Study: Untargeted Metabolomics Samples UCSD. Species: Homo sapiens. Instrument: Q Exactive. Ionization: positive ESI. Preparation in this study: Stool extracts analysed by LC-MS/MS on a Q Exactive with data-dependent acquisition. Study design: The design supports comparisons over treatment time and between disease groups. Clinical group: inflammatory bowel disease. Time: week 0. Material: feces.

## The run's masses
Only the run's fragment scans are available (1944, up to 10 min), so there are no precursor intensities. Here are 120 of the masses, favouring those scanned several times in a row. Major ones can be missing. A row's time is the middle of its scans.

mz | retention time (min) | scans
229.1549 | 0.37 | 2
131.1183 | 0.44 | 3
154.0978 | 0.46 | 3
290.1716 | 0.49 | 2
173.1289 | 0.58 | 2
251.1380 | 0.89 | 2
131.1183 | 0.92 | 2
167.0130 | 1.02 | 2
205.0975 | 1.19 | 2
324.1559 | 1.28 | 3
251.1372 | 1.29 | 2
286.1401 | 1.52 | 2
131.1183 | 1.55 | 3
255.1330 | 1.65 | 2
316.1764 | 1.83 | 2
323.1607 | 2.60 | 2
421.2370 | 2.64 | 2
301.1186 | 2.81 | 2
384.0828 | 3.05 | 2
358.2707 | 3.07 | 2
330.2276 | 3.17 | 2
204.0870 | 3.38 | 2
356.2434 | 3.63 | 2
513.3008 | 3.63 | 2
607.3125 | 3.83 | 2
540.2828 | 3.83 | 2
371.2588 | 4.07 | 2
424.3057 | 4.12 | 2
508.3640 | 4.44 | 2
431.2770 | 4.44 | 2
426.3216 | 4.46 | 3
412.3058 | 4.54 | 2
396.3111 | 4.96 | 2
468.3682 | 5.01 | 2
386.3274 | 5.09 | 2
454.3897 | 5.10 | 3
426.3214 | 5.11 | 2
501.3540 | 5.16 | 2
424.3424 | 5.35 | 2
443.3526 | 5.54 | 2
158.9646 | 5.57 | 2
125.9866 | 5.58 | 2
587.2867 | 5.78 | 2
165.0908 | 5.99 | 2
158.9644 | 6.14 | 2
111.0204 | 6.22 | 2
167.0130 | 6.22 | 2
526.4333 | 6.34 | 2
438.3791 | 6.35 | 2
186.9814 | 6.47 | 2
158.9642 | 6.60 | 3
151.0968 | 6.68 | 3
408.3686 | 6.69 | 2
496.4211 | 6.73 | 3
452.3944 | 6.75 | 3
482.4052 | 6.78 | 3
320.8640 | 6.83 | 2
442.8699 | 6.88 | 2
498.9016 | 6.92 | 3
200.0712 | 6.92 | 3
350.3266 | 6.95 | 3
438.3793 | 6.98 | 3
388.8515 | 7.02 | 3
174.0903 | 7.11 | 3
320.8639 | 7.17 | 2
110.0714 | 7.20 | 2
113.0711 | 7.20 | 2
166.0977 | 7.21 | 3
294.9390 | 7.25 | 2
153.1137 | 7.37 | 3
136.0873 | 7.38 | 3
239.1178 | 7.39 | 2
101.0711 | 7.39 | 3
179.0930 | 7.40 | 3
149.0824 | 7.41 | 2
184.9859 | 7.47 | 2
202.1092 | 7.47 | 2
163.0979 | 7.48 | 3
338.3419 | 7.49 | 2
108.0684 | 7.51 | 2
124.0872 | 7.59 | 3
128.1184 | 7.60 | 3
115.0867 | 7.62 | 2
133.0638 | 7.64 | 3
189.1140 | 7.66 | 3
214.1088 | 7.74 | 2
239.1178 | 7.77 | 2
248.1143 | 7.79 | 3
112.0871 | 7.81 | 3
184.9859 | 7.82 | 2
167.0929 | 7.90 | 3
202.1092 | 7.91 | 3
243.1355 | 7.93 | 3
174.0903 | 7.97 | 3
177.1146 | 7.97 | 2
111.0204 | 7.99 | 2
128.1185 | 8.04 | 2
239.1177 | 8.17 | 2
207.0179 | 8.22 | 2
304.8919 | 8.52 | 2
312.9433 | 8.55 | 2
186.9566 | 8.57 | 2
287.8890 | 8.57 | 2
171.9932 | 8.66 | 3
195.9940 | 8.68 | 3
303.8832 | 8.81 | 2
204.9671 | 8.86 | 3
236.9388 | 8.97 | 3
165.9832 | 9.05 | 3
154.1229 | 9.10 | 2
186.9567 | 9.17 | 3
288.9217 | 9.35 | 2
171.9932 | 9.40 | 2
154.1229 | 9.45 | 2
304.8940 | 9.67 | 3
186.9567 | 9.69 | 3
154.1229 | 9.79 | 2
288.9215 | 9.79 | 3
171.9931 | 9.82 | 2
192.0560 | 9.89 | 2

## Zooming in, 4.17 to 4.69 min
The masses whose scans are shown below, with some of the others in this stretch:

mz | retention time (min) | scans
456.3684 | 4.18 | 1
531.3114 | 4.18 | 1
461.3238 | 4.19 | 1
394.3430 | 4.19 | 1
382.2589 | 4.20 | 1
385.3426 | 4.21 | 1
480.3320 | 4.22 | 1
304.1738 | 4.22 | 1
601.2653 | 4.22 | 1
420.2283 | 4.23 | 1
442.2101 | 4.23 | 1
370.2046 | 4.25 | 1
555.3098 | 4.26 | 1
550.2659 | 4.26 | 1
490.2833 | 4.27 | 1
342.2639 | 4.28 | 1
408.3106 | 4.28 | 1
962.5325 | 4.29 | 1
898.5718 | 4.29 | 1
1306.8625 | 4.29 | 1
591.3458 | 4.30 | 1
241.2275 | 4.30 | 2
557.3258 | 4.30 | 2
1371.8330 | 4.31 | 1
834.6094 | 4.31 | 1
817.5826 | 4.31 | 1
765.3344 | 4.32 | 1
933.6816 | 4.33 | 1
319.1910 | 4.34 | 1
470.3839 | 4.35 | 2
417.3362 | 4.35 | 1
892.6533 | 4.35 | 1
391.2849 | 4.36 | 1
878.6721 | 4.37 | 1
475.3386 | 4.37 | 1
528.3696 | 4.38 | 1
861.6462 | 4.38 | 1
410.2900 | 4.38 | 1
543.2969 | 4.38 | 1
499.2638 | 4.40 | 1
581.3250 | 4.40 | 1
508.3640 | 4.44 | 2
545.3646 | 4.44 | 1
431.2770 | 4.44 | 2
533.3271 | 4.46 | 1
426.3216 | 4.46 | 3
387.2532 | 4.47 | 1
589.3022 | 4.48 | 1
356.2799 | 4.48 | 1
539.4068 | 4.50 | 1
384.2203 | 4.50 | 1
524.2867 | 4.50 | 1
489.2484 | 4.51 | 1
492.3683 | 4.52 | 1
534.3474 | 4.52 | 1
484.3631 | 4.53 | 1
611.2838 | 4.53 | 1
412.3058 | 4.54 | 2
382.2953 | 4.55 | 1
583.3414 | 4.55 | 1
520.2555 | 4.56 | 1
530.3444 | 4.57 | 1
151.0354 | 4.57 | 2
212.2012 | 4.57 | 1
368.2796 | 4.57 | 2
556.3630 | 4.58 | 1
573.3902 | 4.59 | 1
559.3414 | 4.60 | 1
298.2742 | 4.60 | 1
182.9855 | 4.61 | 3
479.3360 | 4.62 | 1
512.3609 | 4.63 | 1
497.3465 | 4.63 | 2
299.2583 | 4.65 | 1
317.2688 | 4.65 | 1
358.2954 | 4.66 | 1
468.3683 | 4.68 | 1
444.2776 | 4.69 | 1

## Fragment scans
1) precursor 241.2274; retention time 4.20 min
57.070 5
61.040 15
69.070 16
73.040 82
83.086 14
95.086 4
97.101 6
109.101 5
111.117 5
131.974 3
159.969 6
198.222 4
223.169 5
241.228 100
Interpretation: C14H29N2O+; most likely C14H28N2O as [M+H]+. No structure assigned. Estimated probability 0.86.
Structure candidates for C14H28N2O [M+H]+, most likely first:
  5,5-dipentyl-1,3-diazinan-2-one, CCCCCC1(CCCCC)CNC(=O)NC1 0.08
  4-undecylimidazolidin-2-one, CCCCCCCCCCCC1CNC(=O)N1 0.08
  not listed 0.84
Peak assignments:
  m/z 57.070 C4H9+
  m/z 69.070 C5H9+
  m/z 73.040 C2H5N2O+
  m/z 83.086 C6H11+
  m/z 95.086 C7H11+
  m/z 97.101 C7H13+
  m/z 109.101 C8H13+
  m/z 111.117 C8H15+
  m/z 198.222 C13H28N+ (loss of HNCO)
  m/z 241.228 C14H29N2O+ precursor

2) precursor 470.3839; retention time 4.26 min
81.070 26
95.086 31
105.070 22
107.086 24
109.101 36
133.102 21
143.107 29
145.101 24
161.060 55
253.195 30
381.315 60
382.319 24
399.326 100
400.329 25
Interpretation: C27H52NO5+; most likely C27H48O5 as [M+NH4]+. No structure assigned. Estimated probability 0.94.
Structure candidates for C27H48O5 [M+NH4]+, most likely first:
  5beta-Bufol, CC(CCCC(C)(O)CO)C1CCC2C3C(O)CC4CC(O)CCC4(C)C3CC(O)C12C 0.09
  5alpha-cholestan-3beta,6alpha,8beta,15alpha,24S-triol, CC(C)C(O)CCC(C)C1CC(O)C2C1(C)CCC1C3(C)CCC(O)CC3C(O)CC12O 0.06
  not listed 0.85
Peak assignments:
  m/z 81.070 C6H9+
  m/z 95.086 C7H11+
  m/z 105.070 C8H9+
  m/z 107.086 C8H11+
  m/z 109.101 C8H13+
  m/z 133.102 C10H13+
  m/z 143.107 C8H15O2+
  m/z 145.101 C11H13+
  m/z 161.060 C10H9O2+
  m/z 253.195 C19H25+
  m/z 381.315 C27H41O+
  m/z 399.326 C27H43O2+

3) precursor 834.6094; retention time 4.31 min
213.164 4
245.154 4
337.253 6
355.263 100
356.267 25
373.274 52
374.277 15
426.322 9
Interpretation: Ion formula C48H84NO10+; adduct and structure open. Estimated probability 0.95.
Peak assignments:
  m/z 213.164 C16H21+
  m/z 245.154 C16H21O2+
  m/z 337.253 C24H33O+
  m/z 355.263 C24H35O2+
  m/z 373.274 C24H37O3+
  m/z 426.322 C24H44NO5+

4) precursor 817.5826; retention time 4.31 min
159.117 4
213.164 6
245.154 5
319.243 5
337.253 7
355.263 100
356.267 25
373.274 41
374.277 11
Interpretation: Ion formula C48H81O10+; adduct and structure open. Estimated probability 1.00. Likely class: Steroids and steroid derivatives.
Peak assignments:
  m/z 159.117 C12H15+
  m/z 213.164 C16H21+
  m/z 245.154 C16H21O2+
  m/z 319.243 C24H31+
  m/z 337.253 C24H33O+
  m/z 355.263 C24H35O2+
  m/z 373.274 C24H37O3+

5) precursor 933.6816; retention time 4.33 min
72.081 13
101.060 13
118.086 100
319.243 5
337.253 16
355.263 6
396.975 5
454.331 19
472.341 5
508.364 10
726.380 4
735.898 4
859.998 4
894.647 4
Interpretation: Low-mass fragments fit 118.086 C5H12NO2+, 101.060 C5H9O2+, 72.081 C4H10N+. No formula scored well. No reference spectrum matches.

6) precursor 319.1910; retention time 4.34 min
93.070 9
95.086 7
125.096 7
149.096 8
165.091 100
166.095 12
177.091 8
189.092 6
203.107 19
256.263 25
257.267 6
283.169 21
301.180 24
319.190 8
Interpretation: Ion formula C19H27O4+; adduct and structure open. Estimated probability 1.00.
Peak assignments:
  m/z 93.070 C7H9+
  m/z 95.086 C7H11+
  m/z 125.096 C8H13O+
  m/z 149.096 C10H13O+
  m/z 165.091 C10H13O2+
  m/z 177.091 C11H13O2+
  m/z 189.092 C12H13O2+
  m/z 203.107 C13H15O2+
  m/z 283.169 C19H23O2+ (loss of 2 H2O)
  m/z 301.180 C19H25O3+ (loss of H2O)
  m/z 319.190 C19H27O4+ precursor

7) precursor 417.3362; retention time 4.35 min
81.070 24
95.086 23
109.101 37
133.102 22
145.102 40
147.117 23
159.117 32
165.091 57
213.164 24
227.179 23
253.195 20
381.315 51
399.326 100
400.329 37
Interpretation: Elutes with scan 2, and together they fit one molecule, C27H48O5, as [M+NH4]+ there and [M+H-2H2O]+ here. That would make the ion C27H45O3+.
Peak assignments:
  m/z 81.070 C6H9+
  m/z 95.086 C7H11+
  m/z 109.101 C8H13+
  m/z 133.102 C10H13+
  m/z 145.102 C11H13+
  m/z 147.117 C11H15+
  m/z 159.117 C12H15+
  m/z 165.091 C10H13O2+
  m/z 213.164 C16H21+
  m/z 227.179 C17H23+
  m/z 381.315 C27H41O+ (loss of 2 H2O)
  m/z 399.326 C27H43O2+ (loss of H2O)

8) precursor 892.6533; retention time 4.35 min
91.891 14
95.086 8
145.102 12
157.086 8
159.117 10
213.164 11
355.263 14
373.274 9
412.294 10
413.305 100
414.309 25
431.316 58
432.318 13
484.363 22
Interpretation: Low-mass fragments fit 159.117 C12H15+, 157.086 C8H13O3+, 145.102 C11H13+, 95.086 C7H11+. No formula scored well. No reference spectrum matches.

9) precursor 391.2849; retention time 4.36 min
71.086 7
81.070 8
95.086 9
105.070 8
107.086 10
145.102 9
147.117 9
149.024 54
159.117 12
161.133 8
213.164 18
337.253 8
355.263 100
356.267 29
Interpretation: Ion formula C24H39O4+; adduct and structure open. Estimated probability 1.00.
Peak assignments:
  m/z 71.086 C5H11+
  m/z 81.070 C6H9+
  m/z 95.086 C7H11+
  m/z 105.070 C8H9+
  m/z 107.086 C8H11+
  m/z 145.102 C11H13+
  m/z 147.117 C11H15+
  m/z 149.024 C8H5O3+
  m/z 159.117 C12H15+
  m/z 161.133 C12H17+
  m/z 213.164 C16H21+
  m/z 337.253 C24H33O+ (loss of 3 H2O)
  m/z 355.263 C24H35O2+ (loss of 2 H2O)

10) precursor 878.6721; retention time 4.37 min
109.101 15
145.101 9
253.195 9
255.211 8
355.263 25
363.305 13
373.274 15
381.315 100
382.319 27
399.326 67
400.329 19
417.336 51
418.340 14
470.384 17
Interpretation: Low-mass fragments fit 145.101 C11H13+, 109.101 C8H13+. No formula scored well. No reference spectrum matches.

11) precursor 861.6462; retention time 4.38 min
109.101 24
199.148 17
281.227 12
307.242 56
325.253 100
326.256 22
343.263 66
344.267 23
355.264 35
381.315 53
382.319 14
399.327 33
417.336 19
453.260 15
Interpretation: Low-mass fragments fit 109.101 C8H13+. No formula scored well. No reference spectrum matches.

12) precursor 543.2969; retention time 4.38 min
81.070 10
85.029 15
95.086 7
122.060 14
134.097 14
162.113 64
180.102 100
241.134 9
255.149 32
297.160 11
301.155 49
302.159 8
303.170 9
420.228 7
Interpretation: Ion formula probably C32H39N4O4+. Estimated probability 0.53.
Peak assignments:
  m/z 81.070 C6H9+
  m/z 85.029 C4H5O2+
  m/z 95.086 C7H11+
  m/z 122.060 C7H8NO+
  m/z 134.097 C9H12N+
  m/z 162.113 C7H16NO3+
  m/z 180.102 C10H14NO2+
  m/z 241.134 C15H17N2O+
  m/z 255.149 C16H19N2O+
  m/z 297.160 C18H21N2O2+
  m/z 301.155 C17H21N2O3+
  m/z 303.170 C17H23N2O3+
  m/z 420.228 C25H30N3O3+

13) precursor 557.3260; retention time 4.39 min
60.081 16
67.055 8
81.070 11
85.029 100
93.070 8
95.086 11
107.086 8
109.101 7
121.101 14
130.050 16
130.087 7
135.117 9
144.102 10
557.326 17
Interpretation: Low-mass fragments fit 144.102 C7H14NO2+, 135.117 C10H15+, 130.087 C6H12NO2+, 130.050 C5H8NO3+, 121.101 C9H13+, 109.101 C8H13+, 107.086 C8H11+, 95.086 C7H11+, 93.070 C7H9+, 85.029 C4H5O2+, 81.070 C6H9+, 67.055 C5H7+, 60.081 C3H10N+. Commonly read as 85.029 (the acylcarnitine marker), though other structures fit. Ranked ion formulas (unconfirmed): C28H49N2O7S+, score 0.17. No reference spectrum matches.

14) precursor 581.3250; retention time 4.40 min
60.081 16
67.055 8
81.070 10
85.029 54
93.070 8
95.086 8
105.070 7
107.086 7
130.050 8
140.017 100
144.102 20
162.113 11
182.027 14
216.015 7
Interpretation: Low-mass fragments fit 162.113 C7H16NO3+, 144.102 C7H14NO2+, 130.050 C5H8NO3+, 107.086 C8H11+, 105.070 C8H9+, 95.086 C7H11+, 93.070 C7H9+, 85.029 C4H5O2+, 81.070 C6H9+, 67.055 C5H7+, 60.081 C3H10N+. Commonly read as 85.029 (the acylcarnitine marker), though other structures fit. No formula scored well. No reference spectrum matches.

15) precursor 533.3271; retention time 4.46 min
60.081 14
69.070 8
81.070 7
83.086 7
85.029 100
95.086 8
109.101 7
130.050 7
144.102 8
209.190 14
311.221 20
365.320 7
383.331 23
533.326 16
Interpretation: Ion formula probably C26H49N2O7S+. Estimated probability 0.71.
Peak assignments:
  m/z 60.081 C3H10N+
  m/z 69.070 C5H9+
  m/z 81.070 C6H9+
  m/z 83.086 C6H11+
  m/z 85.029 C4H5O2+
  m/z 95.086 C7H11+
  m/z 109.101 C8H13+
  m/z 130.050 C5H8NO3+
  m/z 144.102 C7H14NO2+
  m/z 209.190 C14H25O+
  m/z 311.221 C18H31O4+
  m/z 533.326 C26H49N2O7S+ precursor

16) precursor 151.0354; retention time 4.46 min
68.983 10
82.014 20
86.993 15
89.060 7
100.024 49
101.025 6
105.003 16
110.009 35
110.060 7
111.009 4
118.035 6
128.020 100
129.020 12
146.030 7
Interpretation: Probably not a sample metabolite as such: magnesium adduct ion, MgC5H7N2O2+. Estimated probability 0.79.

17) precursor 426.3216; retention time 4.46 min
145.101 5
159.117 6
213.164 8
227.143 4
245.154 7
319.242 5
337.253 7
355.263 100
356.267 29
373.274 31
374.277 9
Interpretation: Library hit: cholic acid; C24H40O5; [M+NH4]+; CC(CCC(=O)O)C1CCC2C3C(O)CC4CC(O)CCC4(C)C3CC(O)C12C.
Peak assignments:
  m/z 145.101 C11H13+
  m/z 159.117 C12H15+
  m/z 213.164 C16H21+
  m/z 227.143 C16H19O+
  m/z 337.253 C24H33O+
  m/z 355.263 C24H35O2+
  m/z 373.274 C24H37O3+ (loss of 2 H2O + NH3)

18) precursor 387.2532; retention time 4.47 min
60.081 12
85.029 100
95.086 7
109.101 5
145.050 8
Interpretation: Ion formula probably C24H35O4+. This scan alone may not settle the call. Estimated probability 0.84.
Peak assignments:
  m/z 85.029 C4H5O2+
  m/z 95.086 C7H11+
  m/z 109.101 C8H13+
  m/z 145.050 C6H9O4+

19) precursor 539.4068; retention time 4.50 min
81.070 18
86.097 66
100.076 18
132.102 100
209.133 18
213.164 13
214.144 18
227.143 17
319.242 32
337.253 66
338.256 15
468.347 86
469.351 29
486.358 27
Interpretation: [M+NH4]+ of C30H51NO6; probably Leucocholic acid, CC(C)CC(NC(=O)CCC(C)C1CCC2C3C(O)CC4CC(O)CCC4(C)C3CC(O)C12C)C(=O)O or a near isomer. Estimated probability 0.81.
Peak assignments:
  m/z 81.070 C6H9+
  m/z 86.097 C5H12N+
  m/z 100.076 C5H10NO+
  m/z 132.102 C6H14NO2+
  m/z 209.133 C16H17+
  m/z 213.164 C16H21+
  m/z 214.144 C11H20NO3+
  m/z 227.143 C16H19O+
  m/z 468.347 C30H46NO3+
  m/z 486.358 C30H48NO4+ (loss of 2 H2O + NH3)

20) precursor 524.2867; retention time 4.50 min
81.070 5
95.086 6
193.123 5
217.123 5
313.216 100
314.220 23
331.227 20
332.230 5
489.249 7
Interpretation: C27H42NO9+; most likely C27H38O9 as [M+NH4]+. No structure assigned. Estimated probability 0.75.
Peak assignments:
  m/z 81.070 C6H9+
  m/z 95.086 C7H11+
  m/z 193.123 C12H17O2+
  m/z 217.123 C14H17O2+
  m/z 313.216 C21H29O2+
  m/z 331.227 C21H31O3+
  m/z 489.249 C27H37O8+ (loss of H2O + NH3)

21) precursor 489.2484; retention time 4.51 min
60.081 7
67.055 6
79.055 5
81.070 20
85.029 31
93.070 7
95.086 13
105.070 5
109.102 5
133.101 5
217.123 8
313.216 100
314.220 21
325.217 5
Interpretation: Elutes with scan 20, and together they fit one molecule, C27H38O9, as [M+NH4]+ there and [M+H-H2O]+ here. So this ion is probably C27H37O8+.
Peak assignments:
  m/z 67.055 C5H7+
  m/z 79.055 C6H7+
  m/z 81.070 C6H9+
  m/z 85.029 C4H5O2+
  m/z 93.070 C7H9+
  m/z 95.086 C7H11+
  m/z 105.070 C8H9+
  m/z 109.102 C8H13+
  m/z 133.101 C10H13+
  m/z 217.123 C14H17O2+
  m/z 313.216 C21H29O2+
  m/z 325.217 C22H29O2+

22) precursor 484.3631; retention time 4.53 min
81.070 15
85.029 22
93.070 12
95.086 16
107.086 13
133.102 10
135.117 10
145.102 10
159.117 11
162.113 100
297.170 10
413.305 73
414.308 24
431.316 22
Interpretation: Ion formula probably C27H50NO6+. Estimated probability 0.83.
Peak assignments:
  m/z 81.070 C6H9+
  m/z 85.029 C4H5O2+
  m/z 93.070 C7H9+
  m/z 95.086 C7H11+
  m/z 107.086 C8H11+
  m/z 133.102 C10H13+
  m/z 135.117 C10H15+
  m/z 145.102 C11H13+
  m/z 159.117 C12H15+
  m/z 162.113 C7H16NO3+
  m/z 297.170 C16H25O5+
  m/z 413.305 C27H41O3+
  m/z 431.316 C27H43O4+ (loss of 2 H2O + NH3)

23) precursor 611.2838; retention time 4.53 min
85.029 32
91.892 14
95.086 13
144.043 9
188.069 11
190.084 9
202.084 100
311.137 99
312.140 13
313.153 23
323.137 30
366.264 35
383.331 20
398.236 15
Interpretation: C33H40N4NaO6+; most likely C33H40N4O6 as [M+Na]+. No structure assigned. Estimated probability 0.88. Likely class: Tetrapyrroles and derivatives. This scan alone may not settle the call.
Structure candidates for C33H40N4O6 [M+Na]+, most likely first:
  C=CC1=C(C)C(Cc2[nH]c(Cc3[nH]c(CC4NC(=O)C(C)=C4C=C)c(C)c3CCC(=O)O)c(CCC(=O)O)c2C)NC1=O 0.39
  C=CC1=C(C)C(Cc2[nH]c(Cc3[nH]c(CC4NC(=O)C(C=C)=C4C)c(C)c3CCC(=O)O)c(CCC(=O)O)c2C)NC1=O (in silico) 0.05
  not listed 0.56
Peak assignments:
  m/z 85.029 C4H5O2+
  m/z 95.086 C7H11+
  m/z 144.043 C7H7NNaO+
  m/z 188.069 C9H11NNaO2+
  m/z 190.084 C9H13NNaO2+
  m/z 202.084 C10H13NNaO2+
  m/z 311.137 C16H20N2NaO3+
  m/z 398.236 C27H30N2O+•

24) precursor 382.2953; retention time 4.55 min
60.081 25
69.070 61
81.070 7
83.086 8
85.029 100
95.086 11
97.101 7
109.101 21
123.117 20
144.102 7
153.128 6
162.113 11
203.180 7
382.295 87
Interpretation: Level 3: related to CAR 18:2, with -C3H6 (-42.0470 Da). Ion C22H40NO4+, neutral C22H39NO4. Treat the relationship as a lead only.
Peak assignments:
  m/z 60.081 C3H10N+
  m/z 69.070 C5H9+
  m/z 81.070 C6H9+
  m/z 83.086 C6H11+
  m/z 85.029 C4H5O2+
  m/z 95.086 C7H11+
  m/z 97.101 C7H13+
  m/z 109.101 C8H13+
  m/z 123.117 C9H15+
  m/z 144.102 C7H14NO2+
  m/z 203.180 C15H23+
  m/z 382.295 C22H40NO4+ precursor

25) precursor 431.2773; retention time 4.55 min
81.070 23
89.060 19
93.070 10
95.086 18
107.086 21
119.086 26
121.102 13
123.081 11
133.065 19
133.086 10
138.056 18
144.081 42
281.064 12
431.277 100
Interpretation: Appears at about the same time as scan 17, and the two masses fit one molecule, C24H40O5, as [M+NH4]+ there and [M+Na]+ here. That would make the ion C24H40NaO5+.
Peak assignments:
  m/z 81.070 C6H9+
  m/z 93.070 C7H9+
  m/z 95.086 C7H11+
  m/z 107.086 C8H11+
  m/z 119.086 C9H11+
  m/z 121.102 C9H13+
  m/z 123.081 C8H11O+
  m/z 133.065 C9H9O+
  m/z 431.277 C24H40NaO5+ precursor

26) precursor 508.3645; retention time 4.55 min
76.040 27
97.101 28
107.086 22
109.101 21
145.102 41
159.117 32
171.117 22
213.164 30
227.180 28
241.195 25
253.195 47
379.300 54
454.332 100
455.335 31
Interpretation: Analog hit: a known compound | CC(CCCNCC(=O)O)C1CCC2C3C(O)CC4CC(O)CCC4(C)C3CC(O)C12C | [M+H]+ | delta +56.0262 | +C3H4O. Likely C29H49NO6, observed as [M+H]+. The scaffold is a hypothesis.
Peak assignments:
  m/z 107.086 C8H11+
  m/z 109.101 C8H13+
  m/z 145.102 C11H13+
  m/z 159.117 C12H15+
  m/z 171.117 C13H15+
  m/z 213.164 C16H21+
  m/z 227.180 C17H23+
  m/z 241.195 C18H25+
  m/z 253.195 C19H25+
  m/z 379.300 C27H39O+
  m/z 454.332 C29H44NO3+ (loss of 3 H2O)

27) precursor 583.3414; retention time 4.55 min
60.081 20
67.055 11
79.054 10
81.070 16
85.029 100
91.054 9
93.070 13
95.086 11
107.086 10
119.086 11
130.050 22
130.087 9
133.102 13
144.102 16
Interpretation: Low-mass fragments fit 144.102 C7H14NO2+, 133.102 C10H13+, 130.087 C6H12NO2+, 130.050 C5H8NO3+, 119.086 C9H11+, 107.086 C8H11+, 95.086 C7H11+, 93.070 C7H9+, 91.054 C7H7+, 85.029 C4H5O2+, 81.070 C6H9+, 79.054 C6H7+, 67.055 C5H7+, 60.081 C3H10N+. Commonly read as 85.029 (the acylcarnitine marker), though other structures fit. Ranked ion formulas (unconfirmed): C30H51N2O7S+, score 0.47. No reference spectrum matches.

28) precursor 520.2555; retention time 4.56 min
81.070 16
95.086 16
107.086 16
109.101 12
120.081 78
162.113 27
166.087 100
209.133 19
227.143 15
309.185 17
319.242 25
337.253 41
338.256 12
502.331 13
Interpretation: Ranked ion formulas (unconfirmed): C27H38NO9+, score 0.74. Assuming C27H38NO9+: peaks explained: 337.253 C24H33O+, 319.242 C24H31+, 309.185 C21H25O2+, 227.143 C16H19O+, 209.133 C16H17+, 166.087 C9H12NO2+, 162.113 C7H16NO3+, 109.101 C8H13+, 107.086 C8H11+, 95.086 C7H11+, 81.070 C6H9+. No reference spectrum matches.

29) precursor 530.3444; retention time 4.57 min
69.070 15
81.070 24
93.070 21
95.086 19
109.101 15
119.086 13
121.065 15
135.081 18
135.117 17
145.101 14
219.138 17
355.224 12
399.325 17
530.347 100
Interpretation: Ion formula probably C29H49NNaO6+. Another ion of the same compound would help confirm this. Estimated probability 0.64.
Peak assignments:
  m/z 69.070 C5H9+
  m/z 81.070 C6H9+
  m/z 93.070 C7H9+
  m/z 95.086 C7H11+
  m/z 109.101 C8H13+
  m/z 119.086 C9H11+
  m/z 121.065 C8H9O+
  m/z 135.081 C9H11O+
  m/z 135.117 C10H15+
  m/z 145.101 C11H13+
  m/z 219.138 C14H19O2+
  m/z 355.224 C21H32NaO3+
  m/z 530.347 C29H49NNaO6+ precursor

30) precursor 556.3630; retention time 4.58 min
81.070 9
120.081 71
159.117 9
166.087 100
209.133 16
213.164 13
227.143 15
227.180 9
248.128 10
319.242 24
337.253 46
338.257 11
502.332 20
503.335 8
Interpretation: Putatively Phe-CA (C33H49NO6, [M+H]+): CC(CCC(=O)NC(Cc1ccccc1)C(=O)O)C1CCC2C3C(O)CC4CC(O)CCC4(C)C3CC(O)C12C.
Peak assignments:
  m/z 120.081 C8H10N+ phenylalanine immonium
  m/z 159.117 C12H15+
  m/z 166.087 C9H12NO2+
  m/z 209.133 C16H17+
  m/z 213.164 C16H21+
  m/z 227.143 C16H19O+
  m/z 227.180 C17H23+
  m/z 248.128 C14H18NO3+
  m/z 319.242 C24H31+
  m/z 337.253 C24H33O+
  m/z 502.332 C33H44NO3+ (loss of 3 H2O)

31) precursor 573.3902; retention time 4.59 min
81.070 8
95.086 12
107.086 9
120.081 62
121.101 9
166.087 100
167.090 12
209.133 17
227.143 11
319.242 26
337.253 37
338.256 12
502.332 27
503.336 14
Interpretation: Elutes with scan 30, and the two masses fit one molecule, C33H49NO6, as [M+H]+ there and [M+NH4]+ here. [M+NH4]+ of C33H49NO6. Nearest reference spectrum Phe-CA, C1CC2(C)C(CC1O)CC(O)C1C2CC(O)C2(C)C(C(C)CCC(=O)NC(Cc3ccccc3)C(=O)O)CCC12; the fit is partial, so an isomer is as likely.
Peak assignments:
  m/z 81.070 C6H9+
  m/z 95.086 C7H11+
  m/z 107.086 C8H11+
  m/z 120.081 C8H10N+
  m/z 121.101 C9H13+
  m/z 166.087 C9H12NO2+
  m/z 209.133 C16H17+
  m/z 227.143 C16H19O+
  m/z 319.242 C24H31+
  m/z 337.253 C24H33O+
  m/z 502.332 C33H44NO3+

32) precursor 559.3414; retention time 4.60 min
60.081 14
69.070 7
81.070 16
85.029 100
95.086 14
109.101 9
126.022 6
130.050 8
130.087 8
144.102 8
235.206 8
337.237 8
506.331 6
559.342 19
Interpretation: Low-mass fragments fit 144.102 C7H14NO2+, 130.087 C6H12NO2+, 130.050 C5H8NO3+, 109.101 C8H13+, 95.086 C7H11+, 85.029 C4H5O2+, 81.070 C6H9+, 69.070 C5H9+, 60.081 C3H10N+. Commonly read as 85.029 (the acylcarnitine marker), though other structures fit. Ranked ion formulas (unconfirmed): C28H51N2O7S+, score 0.12. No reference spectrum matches.

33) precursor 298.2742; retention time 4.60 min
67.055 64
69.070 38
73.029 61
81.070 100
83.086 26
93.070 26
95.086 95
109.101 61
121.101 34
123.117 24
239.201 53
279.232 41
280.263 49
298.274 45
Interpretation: Ion formula C18H36NO2+; adduct and structure open. Estimated probability 0.97.
Peak assignments:
  m/z 67.055 C5H7+
  m/z 69.070 C5H9+
  m/z 73.029 C3H5O2+
  m/z 81.070 C6H9+
  m/z 83.086 C6H11+
  m/z 93.070 C7H9+
  m/z 95.086 C7H11+
  m/z 109.101 C8H13+
  m/z 121.101 C9H13+
  m/z 123.117 C9H15+
  m/z 239.201 C15H27O2+ (loss of C3H9N)
  m/z 280.263 C18H34NO+ (loss of H2O)
  m/z 298.274 C18H36NO2+ precursor

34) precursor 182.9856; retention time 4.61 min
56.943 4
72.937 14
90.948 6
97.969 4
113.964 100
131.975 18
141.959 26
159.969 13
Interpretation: Reads as inorganic or metal-containing ion. Estimated probability 0.80.

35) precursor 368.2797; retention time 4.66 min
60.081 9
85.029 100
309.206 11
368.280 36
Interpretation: Lipid: CAR 14:2 (C21H37NO4, [M+H]+).
Peak assignments:
  m/z 60.081 C3H10N+
  m/z 85.029 C4H5O2+
  m/z 309.206 C18H29O4+ (loss of C3H9N)
  m/z 368.280 C21H38NO4+ precursor

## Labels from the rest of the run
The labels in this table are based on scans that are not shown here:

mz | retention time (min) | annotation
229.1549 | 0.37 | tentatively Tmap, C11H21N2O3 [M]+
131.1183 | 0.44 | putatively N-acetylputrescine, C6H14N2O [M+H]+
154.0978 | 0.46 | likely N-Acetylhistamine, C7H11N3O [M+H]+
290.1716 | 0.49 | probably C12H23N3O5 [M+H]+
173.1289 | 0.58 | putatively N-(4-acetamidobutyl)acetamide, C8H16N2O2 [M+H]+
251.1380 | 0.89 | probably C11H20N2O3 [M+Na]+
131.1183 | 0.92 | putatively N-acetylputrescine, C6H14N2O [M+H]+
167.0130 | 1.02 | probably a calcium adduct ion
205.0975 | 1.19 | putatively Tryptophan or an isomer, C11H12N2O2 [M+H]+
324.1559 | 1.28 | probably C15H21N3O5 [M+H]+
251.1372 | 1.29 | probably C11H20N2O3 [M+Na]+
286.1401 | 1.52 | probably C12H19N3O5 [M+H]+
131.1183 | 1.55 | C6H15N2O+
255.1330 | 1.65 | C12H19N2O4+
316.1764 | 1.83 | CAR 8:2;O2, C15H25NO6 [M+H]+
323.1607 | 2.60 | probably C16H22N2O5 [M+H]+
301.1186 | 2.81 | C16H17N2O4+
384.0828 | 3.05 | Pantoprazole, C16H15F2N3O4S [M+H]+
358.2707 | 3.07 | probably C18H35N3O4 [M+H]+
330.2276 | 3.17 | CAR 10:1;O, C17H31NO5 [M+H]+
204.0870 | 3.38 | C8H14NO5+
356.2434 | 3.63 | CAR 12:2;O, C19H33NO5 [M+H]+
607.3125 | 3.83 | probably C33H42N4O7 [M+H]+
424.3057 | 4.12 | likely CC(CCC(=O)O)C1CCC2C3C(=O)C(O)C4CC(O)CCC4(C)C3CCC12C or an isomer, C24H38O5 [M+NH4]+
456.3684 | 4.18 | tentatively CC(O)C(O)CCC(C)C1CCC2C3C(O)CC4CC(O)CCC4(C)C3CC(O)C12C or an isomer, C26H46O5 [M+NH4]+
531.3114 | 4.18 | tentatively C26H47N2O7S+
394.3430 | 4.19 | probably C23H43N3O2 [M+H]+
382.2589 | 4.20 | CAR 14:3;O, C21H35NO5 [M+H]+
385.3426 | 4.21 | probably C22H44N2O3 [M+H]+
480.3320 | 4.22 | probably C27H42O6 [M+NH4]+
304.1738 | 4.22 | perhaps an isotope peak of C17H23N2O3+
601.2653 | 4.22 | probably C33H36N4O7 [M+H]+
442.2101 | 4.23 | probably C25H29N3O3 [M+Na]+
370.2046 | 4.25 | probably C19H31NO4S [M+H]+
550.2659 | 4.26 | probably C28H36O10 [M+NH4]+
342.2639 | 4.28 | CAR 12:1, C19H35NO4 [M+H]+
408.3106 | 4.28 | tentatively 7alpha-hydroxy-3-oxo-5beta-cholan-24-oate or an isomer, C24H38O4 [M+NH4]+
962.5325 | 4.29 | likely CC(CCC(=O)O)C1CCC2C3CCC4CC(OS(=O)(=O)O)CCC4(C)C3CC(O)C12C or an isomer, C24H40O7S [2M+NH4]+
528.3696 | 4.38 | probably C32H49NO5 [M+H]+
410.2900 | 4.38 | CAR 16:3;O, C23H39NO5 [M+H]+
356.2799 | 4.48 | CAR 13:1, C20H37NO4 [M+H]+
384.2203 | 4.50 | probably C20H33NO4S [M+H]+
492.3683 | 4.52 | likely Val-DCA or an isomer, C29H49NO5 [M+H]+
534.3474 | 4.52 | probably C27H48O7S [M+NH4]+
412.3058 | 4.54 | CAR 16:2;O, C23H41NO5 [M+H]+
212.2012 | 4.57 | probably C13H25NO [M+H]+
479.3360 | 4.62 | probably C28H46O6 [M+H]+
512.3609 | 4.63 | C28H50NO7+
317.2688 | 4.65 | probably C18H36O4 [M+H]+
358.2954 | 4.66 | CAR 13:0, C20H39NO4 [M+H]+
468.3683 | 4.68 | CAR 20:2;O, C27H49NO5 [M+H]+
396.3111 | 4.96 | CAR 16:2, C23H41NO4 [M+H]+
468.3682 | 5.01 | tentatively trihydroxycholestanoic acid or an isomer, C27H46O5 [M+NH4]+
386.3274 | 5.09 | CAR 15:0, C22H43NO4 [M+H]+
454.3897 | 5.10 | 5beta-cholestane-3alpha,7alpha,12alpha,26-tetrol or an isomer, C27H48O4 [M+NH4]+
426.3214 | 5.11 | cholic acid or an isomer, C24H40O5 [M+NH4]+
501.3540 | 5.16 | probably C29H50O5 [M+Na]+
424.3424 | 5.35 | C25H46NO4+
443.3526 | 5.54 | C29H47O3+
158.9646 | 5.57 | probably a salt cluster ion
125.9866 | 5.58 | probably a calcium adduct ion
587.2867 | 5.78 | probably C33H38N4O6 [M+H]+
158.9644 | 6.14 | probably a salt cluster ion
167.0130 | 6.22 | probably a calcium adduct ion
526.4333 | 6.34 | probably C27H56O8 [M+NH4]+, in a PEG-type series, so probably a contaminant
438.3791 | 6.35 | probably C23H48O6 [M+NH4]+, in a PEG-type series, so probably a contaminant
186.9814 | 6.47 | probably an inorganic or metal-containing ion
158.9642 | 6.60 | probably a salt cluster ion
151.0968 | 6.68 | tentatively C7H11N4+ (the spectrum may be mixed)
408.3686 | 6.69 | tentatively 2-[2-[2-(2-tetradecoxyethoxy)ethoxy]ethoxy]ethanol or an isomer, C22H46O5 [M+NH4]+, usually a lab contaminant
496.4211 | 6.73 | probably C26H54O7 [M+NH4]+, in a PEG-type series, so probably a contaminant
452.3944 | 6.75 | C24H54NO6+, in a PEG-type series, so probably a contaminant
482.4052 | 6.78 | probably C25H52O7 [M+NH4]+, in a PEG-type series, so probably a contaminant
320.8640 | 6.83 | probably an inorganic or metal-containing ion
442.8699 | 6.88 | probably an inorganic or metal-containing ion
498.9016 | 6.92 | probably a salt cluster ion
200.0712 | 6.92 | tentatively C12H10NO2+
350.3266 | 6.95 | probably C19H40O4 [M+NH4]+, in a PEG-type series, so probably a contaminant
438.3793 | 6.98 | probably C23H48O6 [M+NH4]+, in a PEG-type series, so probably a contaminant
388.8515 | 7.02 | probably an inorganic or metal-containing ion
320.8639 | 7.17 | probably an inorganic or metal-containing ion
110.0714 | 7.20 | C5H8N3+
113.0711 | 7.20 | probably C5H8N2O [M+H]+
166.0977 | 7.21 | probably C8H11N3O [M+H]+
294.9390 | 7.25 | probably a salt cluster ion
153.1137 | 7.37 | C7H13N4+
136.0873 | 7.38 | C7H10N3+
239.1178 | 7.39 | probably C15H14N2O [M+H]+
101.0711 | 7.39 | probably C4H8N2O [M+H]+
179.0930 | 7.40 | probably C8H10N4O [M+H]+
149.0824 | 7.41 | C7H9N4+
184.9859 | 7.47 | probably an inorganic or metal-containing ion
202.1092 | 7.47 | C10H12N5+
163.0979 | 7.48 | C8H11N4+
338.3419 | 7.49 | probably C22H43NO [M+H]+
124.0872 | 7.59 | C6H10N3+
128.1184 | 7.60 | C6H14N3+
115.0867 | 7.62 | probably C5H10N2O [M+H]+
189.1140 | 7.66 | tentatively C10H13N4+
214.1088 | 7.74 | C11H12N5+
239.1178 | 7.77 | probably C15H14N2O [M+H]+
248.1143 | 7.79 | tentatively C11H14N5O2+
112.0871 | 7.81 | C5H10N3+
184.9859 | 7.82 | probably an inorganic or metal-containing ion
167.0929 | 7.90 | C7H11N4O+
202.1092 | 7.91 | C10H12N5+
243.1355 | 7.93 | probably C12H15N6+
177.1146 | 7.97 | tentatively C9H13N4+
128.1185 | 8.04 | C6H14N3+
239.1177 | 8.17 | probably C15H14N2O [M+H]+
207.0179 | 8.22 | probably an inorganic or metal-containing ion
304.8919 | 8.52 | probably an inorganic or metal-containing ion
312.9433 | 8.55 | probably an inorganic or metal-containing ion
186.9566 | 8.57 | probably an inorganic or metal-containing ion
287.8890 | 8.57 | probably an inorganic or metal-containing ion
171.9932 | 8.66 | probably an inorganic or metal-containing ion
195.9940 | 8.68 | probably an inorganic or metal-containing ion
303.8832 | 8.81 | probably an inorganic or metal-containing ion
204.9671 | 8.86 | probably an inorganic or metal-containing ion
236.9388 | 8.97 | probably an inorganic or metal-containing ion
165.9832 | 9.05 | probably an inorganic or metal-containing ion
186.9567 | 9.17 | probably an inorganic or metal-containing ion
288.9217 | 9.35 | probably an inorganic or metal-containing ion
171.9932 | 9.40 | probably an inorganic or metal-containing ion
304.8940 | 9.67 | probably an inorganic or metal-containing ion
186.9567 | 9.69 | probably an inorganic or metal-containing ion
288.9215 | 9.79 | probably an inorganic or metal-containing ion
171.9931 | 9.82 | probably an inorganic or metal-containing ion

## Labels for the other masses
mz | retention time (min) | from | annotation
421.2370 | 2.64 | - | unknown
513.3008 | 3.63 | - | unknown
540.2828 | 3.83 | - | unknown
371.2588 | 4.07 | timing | probably [M+H-2H2O]+ of the molecule that gives 424.3057 (C24H38O5)
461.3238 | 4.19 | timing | probably [M+Na]+ of the molecule that gives 456.3684 (C26H46O5)
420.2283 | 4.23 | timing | probably [M+H]+ of the molecule that gives 442.2101 (C25H29N3O3)
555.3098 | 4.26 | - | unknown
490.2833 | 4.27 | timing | probably [M+NH4]+ of the molecule that gives 962.5325 (C24H40O7S)
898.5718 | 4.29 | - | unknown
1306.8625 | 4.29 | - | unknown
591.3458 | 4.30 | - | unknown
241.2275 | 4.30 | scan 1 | probably C14H28N2O [M+H]+
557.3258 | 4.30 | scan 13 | unknown
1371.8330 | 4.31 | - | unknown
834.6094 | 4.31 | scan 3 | C48H84NO10+
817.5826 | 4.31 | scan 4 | C48H81O10+
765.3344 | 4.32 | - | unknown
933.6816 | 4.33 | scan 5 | unknown
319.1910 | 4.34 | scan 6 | C19H27O4+
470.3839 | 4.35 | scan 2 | probably C27H48O5 [M+NH4]+
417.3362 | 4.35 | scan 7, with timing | probably [M+H-2H2O]+ of the molecule that gives 470.3839 (C27H48O5)
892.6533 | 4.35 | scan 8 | unknown
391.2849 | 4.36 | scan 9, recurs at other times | C24H39O4+ (perhaps background, or a peak's tail)
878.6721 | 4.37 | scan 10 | unknown
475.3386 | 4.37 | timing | probably [M+Na]+ of the molecule that gives 470.3839 (C27H48O5)
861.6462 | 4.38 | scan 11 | unknown
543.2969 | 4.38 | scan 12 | tentatively C32H39N4O4+
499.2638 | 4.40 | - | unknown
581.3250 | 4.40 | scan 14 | unknown
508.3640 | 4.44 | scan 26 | probably C29H49NO6 [M+H]+
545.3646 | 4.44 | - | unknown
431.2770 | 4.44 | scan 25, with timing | probably [M+Na]+ of the molecule that gives 426.3216 (putatively cholic acid)
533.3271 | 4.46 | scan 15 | tentatively C26H49N2O7S+
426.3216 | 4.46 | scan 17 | putatively cholic acid, C24H40O5 [M+NH4]+
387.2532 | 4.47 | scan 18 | tentatively C24H35O4+
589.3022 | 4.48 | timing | probably [M+H]+ of the molecule that gives 611.2838 (C33H40N4O6)
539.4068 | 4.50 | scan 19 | likely Leucocholic acid or an isomer, C30H51NO6 [M+NH4]+
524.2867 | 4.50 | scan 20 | probably C27H38O9 [M+NH4]+
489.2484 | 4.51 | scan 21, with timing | probably [M+H-H2O]+ of the molecule that gives 524.2867 (C27H38O9)
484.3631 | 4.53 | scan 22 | tentatively C27H50NO6+
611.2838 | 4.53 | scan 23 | probably C33H40N4O6 [M+Na]+
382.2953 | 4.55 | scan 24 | C22H40NO4+
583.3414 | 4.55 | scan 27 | unknown
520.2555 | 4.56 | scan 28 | unknown
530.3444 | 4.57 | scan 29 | tentatively C29H49NNaO6+
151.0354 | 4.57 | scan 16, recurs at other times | probably a magnesium adduct ion (perhaps background, or a peak's tail)
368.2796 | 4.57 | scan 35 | CAR 14:2, C21H37NO4 [M+H]+
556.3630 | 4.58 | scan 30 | putatively Phe-CA, C33H49NO6 [M+H]+
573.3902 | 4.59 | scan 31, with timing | probably [M+NH4]+ of the molecule that gives 556.3630 (putatively Phe-CA)
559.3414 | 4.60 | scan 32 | unknown
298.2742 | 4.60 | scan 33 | C18H36NO2+
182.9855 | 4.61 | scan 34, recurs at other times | probably an inorganic or metal-containing ion (perhaps background, or a peak's tail)
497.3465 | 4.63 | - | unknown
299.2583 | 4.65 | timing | probably [M+H-H2O]+ of the molecule that gives 317.2688 (C18H36O4)
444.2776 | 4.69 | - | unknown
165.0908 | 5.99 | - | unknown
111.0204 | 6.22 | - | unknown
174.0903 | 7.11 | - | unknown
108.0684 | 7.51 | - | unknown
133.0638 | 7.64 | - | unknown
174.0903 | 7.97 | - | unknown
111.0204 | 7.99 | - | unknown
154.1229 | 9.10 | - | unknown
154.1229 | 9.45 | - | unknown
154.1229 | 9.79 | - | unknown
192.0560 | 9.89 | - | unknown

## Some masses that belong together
- At 4.12 min, 2 masses probably come from one molecule, likely CC(CCC(=O)O)C1CCC2C3C(=O)C(O)C4CC(O)CCC4(C)C3CCC12C or an isomer (C24H38O5): 424.3057 [M+NH4]+ and 371.2588 [M+H-2H2O]+.
- At 4.18 min, 2 masses probably come from one molecule, tentatively CC(O)C(O)CCC(C)C1CCC2C3C(O)CC4CC(O)CCC4(C)C3CC(O)C12C or an isomer (C26H46O5): 456.3684 [M+NH4]+ and 461.3238 [M+Na]+.
- At 4.23 min, 2 masses probably come from one molecule, C25H29N3O3: 442.2101 [M+Na]+ and 420.2283 [M+H]+.
- At 4.29 min, 2 masses probably come from one molecule, likely CC(CCC(=O)O)C1CCC2C3CCC4CC(OS(=O)(=O)O)CCC4(C)C3CC(O)C12C or an isomer (C24H40O7S): 962.5325 [2M+NH4]+ and 490.2833 [M+NH4]+.
- At 4.35 min, 3 masses probably come from one molecule, C27H48O5: 470.3839 [M+NH4]+, 475.3386 [M+Na]+ and 417.3362 [M+H-2H2O]+.
- At 4.46 min, 2 masses probably come from one molecule, putatively cholic acid (C24H40O5): 426.3216 [M+NH4]+ and 431.2770 [M+Na]+.
- At 4.50 min, 2 masses probably come from one molecule, C27H38O9: 524.2867 [M+NH4]+ and 489.2484 [M+H-H2O]+.
- At 4.53 min, 2 masses probably come from one molecule, C33H40N4O6: 611.2838 [M+Na]+ and 589.3022 [M+H]+.
- At 4.58 min, 2 masses probably come from one molecule, putatively Phe-CA (C33H49NO6): 556.3630 [M+H]+ and 573.3902 [M+NH4]+.
- At 4.65 min, 2 masses probably come from one molecule, C18H36O4: 317.2688 [M+H]+ and 299.2583 [M+H-H2O]+.